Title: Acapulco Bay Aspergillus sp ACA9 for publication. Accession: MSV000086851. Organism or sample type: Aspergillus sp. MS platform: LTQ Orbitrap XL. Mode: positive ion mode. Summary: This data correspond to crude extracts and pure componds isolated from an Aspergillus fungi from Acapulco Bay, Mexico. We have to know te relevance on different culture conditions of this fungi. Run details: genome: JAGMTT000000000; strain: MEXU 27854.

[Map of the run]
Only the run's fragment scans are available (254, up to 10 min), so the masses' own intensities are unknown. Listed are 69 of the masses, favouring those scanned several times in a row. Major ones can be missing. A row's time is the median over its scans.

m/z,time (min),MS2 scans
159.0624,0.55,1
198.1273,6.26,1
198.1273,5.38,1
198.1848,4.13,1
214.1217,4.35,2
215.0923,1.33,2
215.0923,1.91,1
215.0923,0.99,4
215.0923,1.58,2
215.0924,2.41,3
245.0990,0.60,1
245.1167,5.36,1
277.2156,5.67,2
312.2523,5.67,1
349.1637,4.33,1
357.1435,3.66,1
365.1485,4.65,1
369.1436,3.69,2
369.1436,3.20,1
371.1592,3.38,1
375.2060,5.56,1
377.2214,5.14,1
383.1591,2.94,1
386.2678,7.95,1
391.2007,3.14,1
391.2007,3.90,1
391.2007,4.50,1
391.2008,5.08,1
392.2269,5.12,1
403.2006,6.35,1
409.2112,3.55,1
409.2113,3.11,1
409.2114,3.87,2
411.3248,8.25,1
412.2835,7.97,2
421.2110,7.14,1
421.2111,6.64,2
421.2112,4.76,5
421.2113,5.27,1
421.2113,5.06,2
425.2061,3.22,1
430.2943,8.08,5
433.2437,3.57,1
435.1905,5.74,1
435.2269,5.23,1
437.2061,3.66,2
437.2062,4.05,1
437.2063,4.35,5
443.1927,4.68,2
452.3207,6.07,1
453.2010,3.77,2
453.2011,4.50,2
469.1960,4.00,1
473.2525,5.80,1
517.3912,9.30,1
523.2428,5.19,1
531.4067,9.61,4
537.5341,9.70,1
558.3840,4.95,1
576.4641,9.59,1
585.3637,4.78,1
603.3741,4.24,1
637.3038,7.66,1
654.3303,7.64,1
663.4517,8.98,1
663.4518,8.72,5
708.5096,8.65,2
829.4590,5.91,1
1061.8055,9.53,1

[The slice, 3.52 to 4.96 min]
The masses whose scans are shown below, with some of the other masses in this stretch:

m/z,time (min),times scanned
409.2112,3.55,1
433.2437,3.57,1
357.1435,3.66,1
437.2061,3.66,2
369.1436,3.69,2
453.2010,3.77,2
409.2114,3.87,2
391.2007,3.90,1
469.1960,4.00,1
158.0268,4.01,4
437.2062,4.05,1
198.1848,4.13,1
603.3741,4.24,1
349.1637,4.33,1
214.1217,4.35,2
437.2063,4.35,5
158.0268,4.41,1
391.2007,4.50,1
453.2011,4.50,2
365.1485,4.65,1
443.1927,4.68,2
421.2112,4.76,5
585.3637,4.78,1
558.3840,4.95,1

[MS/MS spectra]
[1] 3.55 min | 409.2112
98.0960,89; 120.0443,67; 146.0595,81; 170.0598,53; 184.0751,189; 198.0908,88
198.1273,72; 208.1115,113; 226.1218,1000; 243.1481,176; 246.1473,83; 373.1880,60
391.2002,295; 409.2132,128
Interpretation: C24H29N2O4+; most likely C24H28N2O4 as [M+H]+. No structure assigned.

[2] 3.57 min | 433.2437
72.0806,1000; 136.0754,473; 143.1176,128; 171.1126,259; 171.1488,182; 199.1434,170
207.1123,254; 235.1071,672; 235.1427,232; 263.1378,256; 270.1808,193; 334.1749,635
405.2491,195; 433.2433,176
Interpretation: C22H33N4O5+; most likely C22H32N4O5 as [M+H]+. No structure assigned.
Candidates for C22H32N4O5 [M+H]+, with the chance of each:
  0.09 CC1NC(=O)C(Cc2ccc(O)cc2)NC(=O)C(C(C)C)NC(=O)C(C(C)C)NC1=O (in silico)
  0.08 CC1NC(=O)C(C(C)C)NC(=O)C(C(C)C)NC(=O)C(Cc2ccc(O)cc2)NC1=O (in silico)
  0.83 none of these

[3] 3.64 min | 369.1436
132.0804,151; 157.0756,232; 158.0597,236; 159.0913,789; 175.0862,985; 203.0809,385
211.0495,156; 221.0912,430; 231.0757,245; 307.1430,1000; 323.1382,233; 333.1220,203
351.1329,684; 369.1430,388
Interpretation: Composition C20H21N2O5+; not identified further.

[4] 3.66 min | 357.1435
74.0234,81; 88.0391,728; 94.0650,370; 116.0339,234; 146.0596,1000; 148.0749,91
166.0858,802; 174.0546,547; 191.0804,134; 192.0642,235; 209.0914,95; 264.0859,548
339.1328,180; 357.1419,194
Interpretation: Losses from the precursor: H2O to 339.1328. C19H21N2O5+; most likely C19H20N2O5 as [M+H]+. No structure assigned.

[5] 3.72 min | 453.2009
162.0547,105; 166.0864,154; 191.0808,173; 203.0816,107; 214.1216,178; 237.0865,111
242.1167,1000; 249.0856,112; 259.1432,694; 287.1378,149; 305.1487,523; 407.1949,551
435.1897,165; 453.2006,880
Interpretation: C25H29N2O6+; most likely C25H28N2O6 as [M+H]+. No structure assigned. Class: Carboxylic acids and derivatives.
Candidates for C25H28N2O6 [M+H]+, with the chance of each:
  0.33 Seco-PF1233 B carboxylic acid, C=CC(C)(C)C1(CC(NC(=O)C(O)Cc2ccccc2)C(=O)O)C(=O)Nc2c(O)cccc21
  0.67 none of these

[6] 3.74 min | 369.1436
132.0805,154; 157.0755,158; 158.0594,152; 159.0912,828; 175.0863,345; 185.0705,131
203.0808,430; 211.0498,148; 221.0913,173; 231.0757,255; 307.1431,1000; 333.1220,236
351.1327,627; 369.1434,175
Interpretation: Composition C20H21N2O5+; not identified further.

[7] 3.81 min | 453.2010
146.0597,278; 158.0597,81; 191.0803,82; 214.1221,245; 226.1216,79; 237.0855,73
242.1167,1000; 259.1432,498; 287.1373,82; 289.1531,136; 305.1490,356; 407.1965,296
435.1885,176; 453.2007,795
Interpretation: C25H29N2O6+; most likely C25H28N2O6 as [M+H]+. No structure assigned.
Candidates for C25H28N2O6 [M+H]+, with the chance of each:
  0.33 Seco-PF1233 B carboxylic acid, C=CC(C)(C)C1(CC(NC(=O)C(O)Cc2ccccc2)C(=O)O)C(=O)Nc2c(O)cccc21
  0.67 none of these

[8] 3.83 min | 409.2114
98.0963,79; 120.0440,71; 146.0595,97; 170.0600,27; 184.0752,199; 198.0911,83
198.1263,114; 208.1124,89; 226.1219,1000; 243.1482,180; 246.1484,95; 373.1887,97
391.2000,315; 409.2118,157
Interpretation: C24H29N2O4+; most likely C24H28N2O4 as [M+H]+. No structure assigned.

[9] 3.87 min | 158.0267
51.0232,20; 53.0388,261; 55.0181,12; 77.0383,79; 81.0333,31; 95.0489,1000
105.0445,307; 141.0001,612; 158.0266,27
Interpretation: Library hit: Benzenesulfonamide; C6H7NO2S; [M+H]+; N=S(=O)(O)c1ccccc1.

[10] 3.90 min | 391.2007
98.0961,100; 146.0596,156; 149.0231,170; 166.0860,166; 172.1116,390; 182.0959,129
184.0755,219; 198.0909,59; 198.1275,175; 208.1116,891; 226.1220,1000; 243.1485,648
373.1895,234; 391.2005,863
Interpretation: Comes out with scan 8, and the two masses fit one molecule, C24H28N2O4, as [M+H]+ there and [M+H-H2O]+ here. So this ion is probably C24H27N2O3+.

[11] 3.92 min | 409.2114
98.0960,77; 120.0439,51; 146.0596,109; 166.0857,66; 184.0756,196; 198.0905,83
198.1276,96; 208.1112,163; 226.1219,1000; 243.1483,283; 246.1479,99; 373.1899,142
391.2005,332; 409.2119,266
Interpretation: C24H29N2O4+; most likely C24H28N2O4 as [M+H]+. No structure assigned.

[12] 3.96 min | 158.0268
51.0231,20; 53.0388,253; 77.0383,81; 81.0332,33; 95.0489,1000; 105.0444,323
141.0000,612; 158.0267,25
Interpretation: Benzenesulfonamide, C6H7NO2S, [M+H]+, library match (level 2). SMILES N=S(=O)(O)c1ccccc1

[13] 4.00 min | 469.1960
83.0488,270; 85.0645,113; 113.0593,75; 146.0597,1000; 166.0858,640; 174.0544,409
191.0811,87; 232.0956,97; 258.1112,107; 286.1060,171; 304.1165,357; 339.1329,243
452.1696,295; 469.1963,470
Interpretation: C25H29N2O7+; most likely C25H28N2O7 as [M+H]+. No structure assigned.

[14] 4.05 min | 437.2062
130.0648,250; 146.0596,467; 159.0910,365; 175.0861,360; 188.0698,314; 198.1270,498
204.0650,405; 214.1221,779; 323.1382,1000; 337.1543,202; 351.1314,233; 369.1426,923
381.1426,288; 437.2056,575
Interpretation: C25H29N2O5+; most likely C25H28N2O5 as [M+H]+. No structure assigned. Class: Carboxylic acids and derivatives.
Candidates for C25H28N2O5 [M+H]+, with the chance of each:
  0.31 9-deoxy-seco-PF1233 B carboxylic acid, C=CC(C)(C)C1(CC(NC(=O)C(O)Cc2ccccc2)C(=O)O)C(=O)Nc2ccccc21
  0.69 none of these

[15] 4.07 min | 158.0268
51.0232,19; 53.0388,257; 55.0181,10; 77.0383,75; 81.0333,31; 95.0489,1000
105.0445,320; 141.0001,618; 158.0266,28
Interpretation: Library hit: Benzenesulfonamide; C6H7NO2S; [M+H]+; c1ccccc1S(=N)(=O)O.

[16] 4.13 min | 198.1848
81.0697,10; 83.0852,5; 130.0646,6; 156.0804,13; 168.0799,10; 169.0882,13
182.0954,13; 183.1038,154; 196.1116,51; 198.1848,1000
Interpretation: Ion formula probably C12H24NO+.

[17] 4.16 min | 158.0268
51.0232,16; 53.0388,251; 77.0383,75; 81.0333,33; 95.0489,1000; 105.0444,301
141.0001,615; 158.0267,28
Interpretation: [M+H]+, C6H7NO2S, N=S(=O)(O)c1ccccc1, Benzenesulfonamide [level 2] A positional isomer or stereoisomer could give the same spectrum.

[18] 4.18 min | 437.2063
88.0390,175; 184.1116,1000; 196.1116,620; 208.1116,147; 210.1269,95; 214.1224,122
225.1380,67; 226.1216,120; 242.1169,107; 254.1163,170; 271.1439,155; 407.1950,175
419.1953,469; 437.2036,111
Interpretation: C25H29N2O5+; most likely C25H28N2O5 as [M+H]+. No structure assigned.

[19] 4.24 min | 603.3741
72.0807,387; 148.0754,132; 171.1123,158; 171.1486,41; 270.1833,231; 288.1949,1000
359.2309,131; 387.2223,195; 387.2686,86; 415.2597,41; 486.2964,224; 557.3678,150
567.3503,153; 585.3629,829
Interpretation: Losses from the precursor: H2O to 585.3629, 2 H2O to 567.3503, CH2O2 to 557.3678. Fragments with one fitting formula: 72.0807 C4H10N+. Ranked ion formulas (unconfirmed): C32H51N4O7+ 0.36.

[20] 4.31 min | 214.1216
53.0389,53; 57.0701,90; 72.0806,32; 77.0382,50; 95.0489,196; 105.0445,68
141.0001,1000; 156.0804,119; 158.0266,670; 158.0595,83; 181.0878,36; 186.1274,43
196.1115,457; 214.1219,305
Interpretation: Losses from the precursor: H2O to 196.1115. Fragments with one fitting formula: 156.0804 C11H10N+, 57.0701 C4H9+, 53.0389 C4H5+.

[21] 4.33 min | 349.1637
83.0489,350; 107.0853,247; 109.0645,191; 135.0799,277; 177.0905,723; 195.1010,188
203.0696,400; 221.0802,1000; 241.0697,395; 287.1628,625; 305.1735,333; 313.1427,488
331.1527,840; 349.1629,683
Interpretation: C19H25O6+; most likely C19H24O6 as [M+H]+. No structure assigned.
Candidates for C19H24O6 [M+H]+, with the chance of each:
  0.07 Abybetaomicin H, CC1CC(C)C(=O)C2=C3OC4C(C)CC3(OC2=O)C(CCC1=O)C4O
  0.05 COc1cc(O)c2c(c1)CCCC(O)CC(=O)C=CCC(C)OC2=O
  0.04 Eremantholide A, CC1=CC2OC(=O)C3(C)C2C(CC2(C)OC1=CC2=O)OC3(O)C(C)C
  0.03 Abyssomicin I, CC1CCC(=O)C2=C3OC4(C)C(C)CC3(OC2=O)C(C=CC1O)C4O
  0.81 none of these

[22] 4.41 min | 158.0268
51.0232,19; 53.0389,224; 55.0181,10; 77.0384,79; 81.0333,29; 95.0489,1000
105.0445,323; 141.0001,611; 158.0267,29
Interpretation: Benzenesulfonamide, C6H7NO2S, [M+H]+, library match (level 2). SMILES N=S(=O)(O)c1ccccc1

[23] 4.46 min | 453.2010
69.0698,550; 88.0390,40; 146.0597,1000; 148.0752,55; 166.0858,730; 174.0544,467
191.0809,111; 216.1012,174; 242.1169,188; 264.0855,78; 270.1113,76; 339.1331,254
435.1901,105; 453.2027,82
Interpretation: C25H29N2O6+; most likely C25H28N2O6 as [M+H]+. No structure assigned. Class: Carboxylic acids and derivatives.

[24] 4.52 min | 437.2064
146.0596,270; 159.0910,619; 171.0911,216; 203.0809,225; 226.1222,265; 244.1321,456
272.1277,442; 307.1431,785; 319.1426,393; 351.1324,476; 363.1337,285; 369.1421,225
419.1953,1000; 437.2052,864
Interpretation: C25H29N2O5+; most likely C25H28N2O5 as [M+H]+. No structure assigned.
Candidates for C25H28N2O5 [M+H]+, with the chance of each:
  0.19 9-deoxy-seco-PF1233 B carboxylic acid, C=CC(C)(C)C1(CC(NC(=O)C(O)Cc2ccccc2)C(=O)O)C(=O)Nc2ccccc21
  0.81 none of these

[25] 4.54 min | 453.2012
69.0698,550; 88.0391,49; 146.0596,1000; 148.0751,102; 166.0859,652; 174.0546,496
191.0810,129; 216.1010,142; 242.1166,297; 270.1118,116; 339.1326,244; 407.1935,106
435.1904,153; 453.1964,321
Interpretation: C25H29N2O6+; most likely C25H28N2O6 as [M+H]+. No structure assigned.

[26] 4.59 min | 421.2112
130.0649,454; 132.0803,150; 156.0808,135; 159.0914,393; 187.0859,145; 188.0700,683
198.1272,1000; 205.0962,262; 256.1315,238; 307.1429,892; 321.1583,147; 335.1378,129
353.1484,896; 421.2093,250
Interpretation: C25H29N2O4+; most likely C25H28N2O4 as [M+H]+. No structure assigned.

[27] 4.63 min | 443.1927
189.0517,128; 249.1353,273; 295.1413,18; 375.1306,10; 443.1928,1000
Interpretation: Comes out with scan 26, and together they fit one molecule, C25H28N2O4, as [M+H]+ there and [M+Na]+ here. So this ion is probably C25H28N2NaO4+.

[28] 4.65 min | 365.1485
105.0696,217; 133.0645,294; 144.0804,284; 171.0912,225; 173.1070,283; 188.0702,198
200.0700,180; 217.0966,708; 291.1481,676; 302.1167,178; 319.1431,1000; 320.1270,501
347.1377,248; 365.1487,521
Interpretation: C21H21N2O4+; most likely C21H20N2O4 as [M+H]+. No structure assigned.

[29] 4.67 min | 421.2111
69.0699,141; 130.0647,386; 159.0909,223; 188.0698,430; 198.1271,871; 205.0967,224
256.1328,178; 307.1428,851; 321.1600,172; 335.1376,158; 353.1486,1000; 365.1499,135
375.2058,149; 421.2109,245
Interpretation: C25H29N2O4+; most likely C25H28N2O4 as [M+H]+. No structure assigned.
Candidates for C25H28N2O4 [M+H]+, with the chance of each:
  0.20 4,9-dideoxy-seco-PF1233 B carboxylic acid, C=CC(C)(C)c1[nH]c2ccccc2c1CC(NC(=O)C(O)Cc1ccccc1)C(=O)O
  0.80 none of these

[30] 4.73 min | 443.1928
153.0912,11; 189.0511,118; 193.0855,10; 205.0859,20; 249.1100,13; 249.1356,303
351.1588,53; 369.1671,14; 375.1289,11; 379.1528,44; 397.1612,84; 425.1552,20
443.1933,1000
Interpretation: Comes out with scan 26, and together they fit one molecule, C25H28N2O4, as [M+H]+ there and [M+Na]+ here. So this ion is probably C25H28N2NaO4+.

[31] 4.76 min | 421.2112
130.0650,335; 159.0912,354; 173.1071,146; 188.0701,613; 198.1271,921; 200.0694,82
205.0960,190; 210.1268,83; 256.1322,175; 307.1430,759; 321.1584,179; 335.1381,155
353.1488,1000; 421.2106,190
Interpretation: C25H29N2O4+; most likely C25H28N2O4 as [M+H]+. No structure assigned. Class: Carboxylic acids and derivatives.
Candidates for C25H28N2O4 [M+H]+, with the chance of each:
  0.20 4,9-dideoxy-seco-PF1233 B carboxylic acid, C=CC(C)(C)c1[nH]c2ccccc2c1CC(NC(=O)C(O)Cc1ccccc1)C(=O)O
  0.80 none of these

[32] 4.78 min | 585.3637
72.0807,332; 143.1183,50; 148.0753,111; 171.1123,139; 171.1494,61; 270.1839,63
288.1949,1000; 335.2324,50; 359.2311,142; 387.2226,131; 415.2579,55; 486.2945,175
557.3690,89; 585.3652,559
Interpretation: Ion formula probably C32H49N4O6+.

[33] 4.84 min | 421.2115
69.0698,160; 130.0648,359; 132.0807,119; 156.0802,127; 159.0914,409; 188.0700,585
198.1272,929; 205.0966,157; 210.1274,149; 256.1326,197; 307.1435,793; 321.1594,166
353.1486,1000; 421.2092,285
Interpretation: C25H29N2O4+; most likely C25H28N2O4 as [M+H]+. No structure assigned.
Candidates for C25H28N2O4 [M+H]+, with the chance of each:
  0.20 4,9-dideoxy-seco-PF1233 B carboxylic acid, C=CC(C)(C)c1[nH]c2ccccc2c1CC(NC(=O)C(O)Cc1ccccc1)C(=O)O
  0.80 none of these

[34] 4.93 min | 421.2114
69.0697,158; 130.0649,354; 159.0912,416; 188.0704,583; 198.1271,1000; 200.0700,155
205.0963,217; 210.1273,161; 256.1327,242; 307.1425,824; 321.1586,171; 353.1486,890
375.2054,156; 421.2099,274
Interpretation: C25H29N2O4+; most likely C25H28N2O4 as [M+H]+. No structure assigned.
Candidates for C25H28N2O4 [M+H]+, with the chance of each:
  0.20 4,9-dideoxy-seco-PF1233 B carboxylic acid, C=CC(C)(C)c1[nH]c2ccccc2c1CC(NC(=O)C(O)Cc1ccccc1)C(=O)O
  0.80 none of these

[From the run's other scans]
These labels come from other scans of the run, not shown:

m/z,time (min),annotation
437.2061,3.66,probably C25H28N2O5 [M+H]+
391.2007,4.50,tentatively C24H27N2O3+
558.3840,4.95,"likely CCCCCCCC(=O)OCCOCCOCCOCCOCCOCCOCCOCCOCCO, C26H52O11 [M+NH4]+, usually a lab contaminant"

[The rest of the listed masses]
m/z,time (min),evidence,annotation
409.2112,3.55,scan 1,probably C24H28N2O4 [M+H]+
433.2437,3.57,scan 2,probably C22H32N4O5 [M+H]+
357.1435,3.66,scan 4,probably C19H20N2O5 [M+H]+
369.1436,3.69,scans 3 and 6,C20H21N2O5+
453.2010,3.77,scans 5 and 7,probably C25H28N2O6 [M+H]+
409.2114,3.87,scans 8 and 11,probably C24H28N2O4 [M+H]+
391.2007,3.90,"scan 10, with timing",probably [M+H-H2O]+ of the molecule that gives 409.2114 (C24H28N2O4)
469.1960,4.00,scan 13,probably C25H28N2O7 [M+H]+
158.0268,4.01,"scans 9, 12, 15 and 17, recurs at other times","putatively Benzenesulfonamide, C6H7NO2S [M+H]+ (perhaps background, or a peak's tail)"
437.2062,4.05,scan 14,probably C25H28N2O5 [M+H]+
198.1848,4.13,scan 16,tentatively C12H24NO+
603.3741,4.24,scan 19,no label
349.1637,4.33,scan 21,probably C19H24O6 [M+H]+
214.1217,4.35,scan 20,no label
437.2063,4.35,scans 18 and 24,probably C25H28N2O5 [M+H]+
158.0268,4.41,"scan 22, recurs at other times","putatively Benzenesulfonamide, C6H7NO2S [M+H]+ (perhaps background, or a peak's tail)"
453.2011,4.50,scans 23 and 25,probably C25H28N2O6 [M+H]+
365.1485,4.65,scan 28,probably C21H20N2O4 [M+H]+
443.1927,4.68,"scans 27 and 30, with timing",probably [M+Na]+ of the molecule that gives 421.2112 (C25H28N2O4)
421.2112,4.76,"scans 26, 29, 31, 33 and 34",probably C25H28N2O4 [M+H]+
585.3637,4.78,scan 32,tentatively C32H49N4O6+

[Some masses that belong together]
- At 3.87 min, 2 masses probably come from one molecule, C24H28N2O4: 409.2114 [M+H]+ and 391.2007 [M+H-H2O]+.
- At 4.76 min, 2 masses probably come from one molecule, C25H28N2O4: 421.2112 [M+H]+ and 443.1927 [M+Na]+.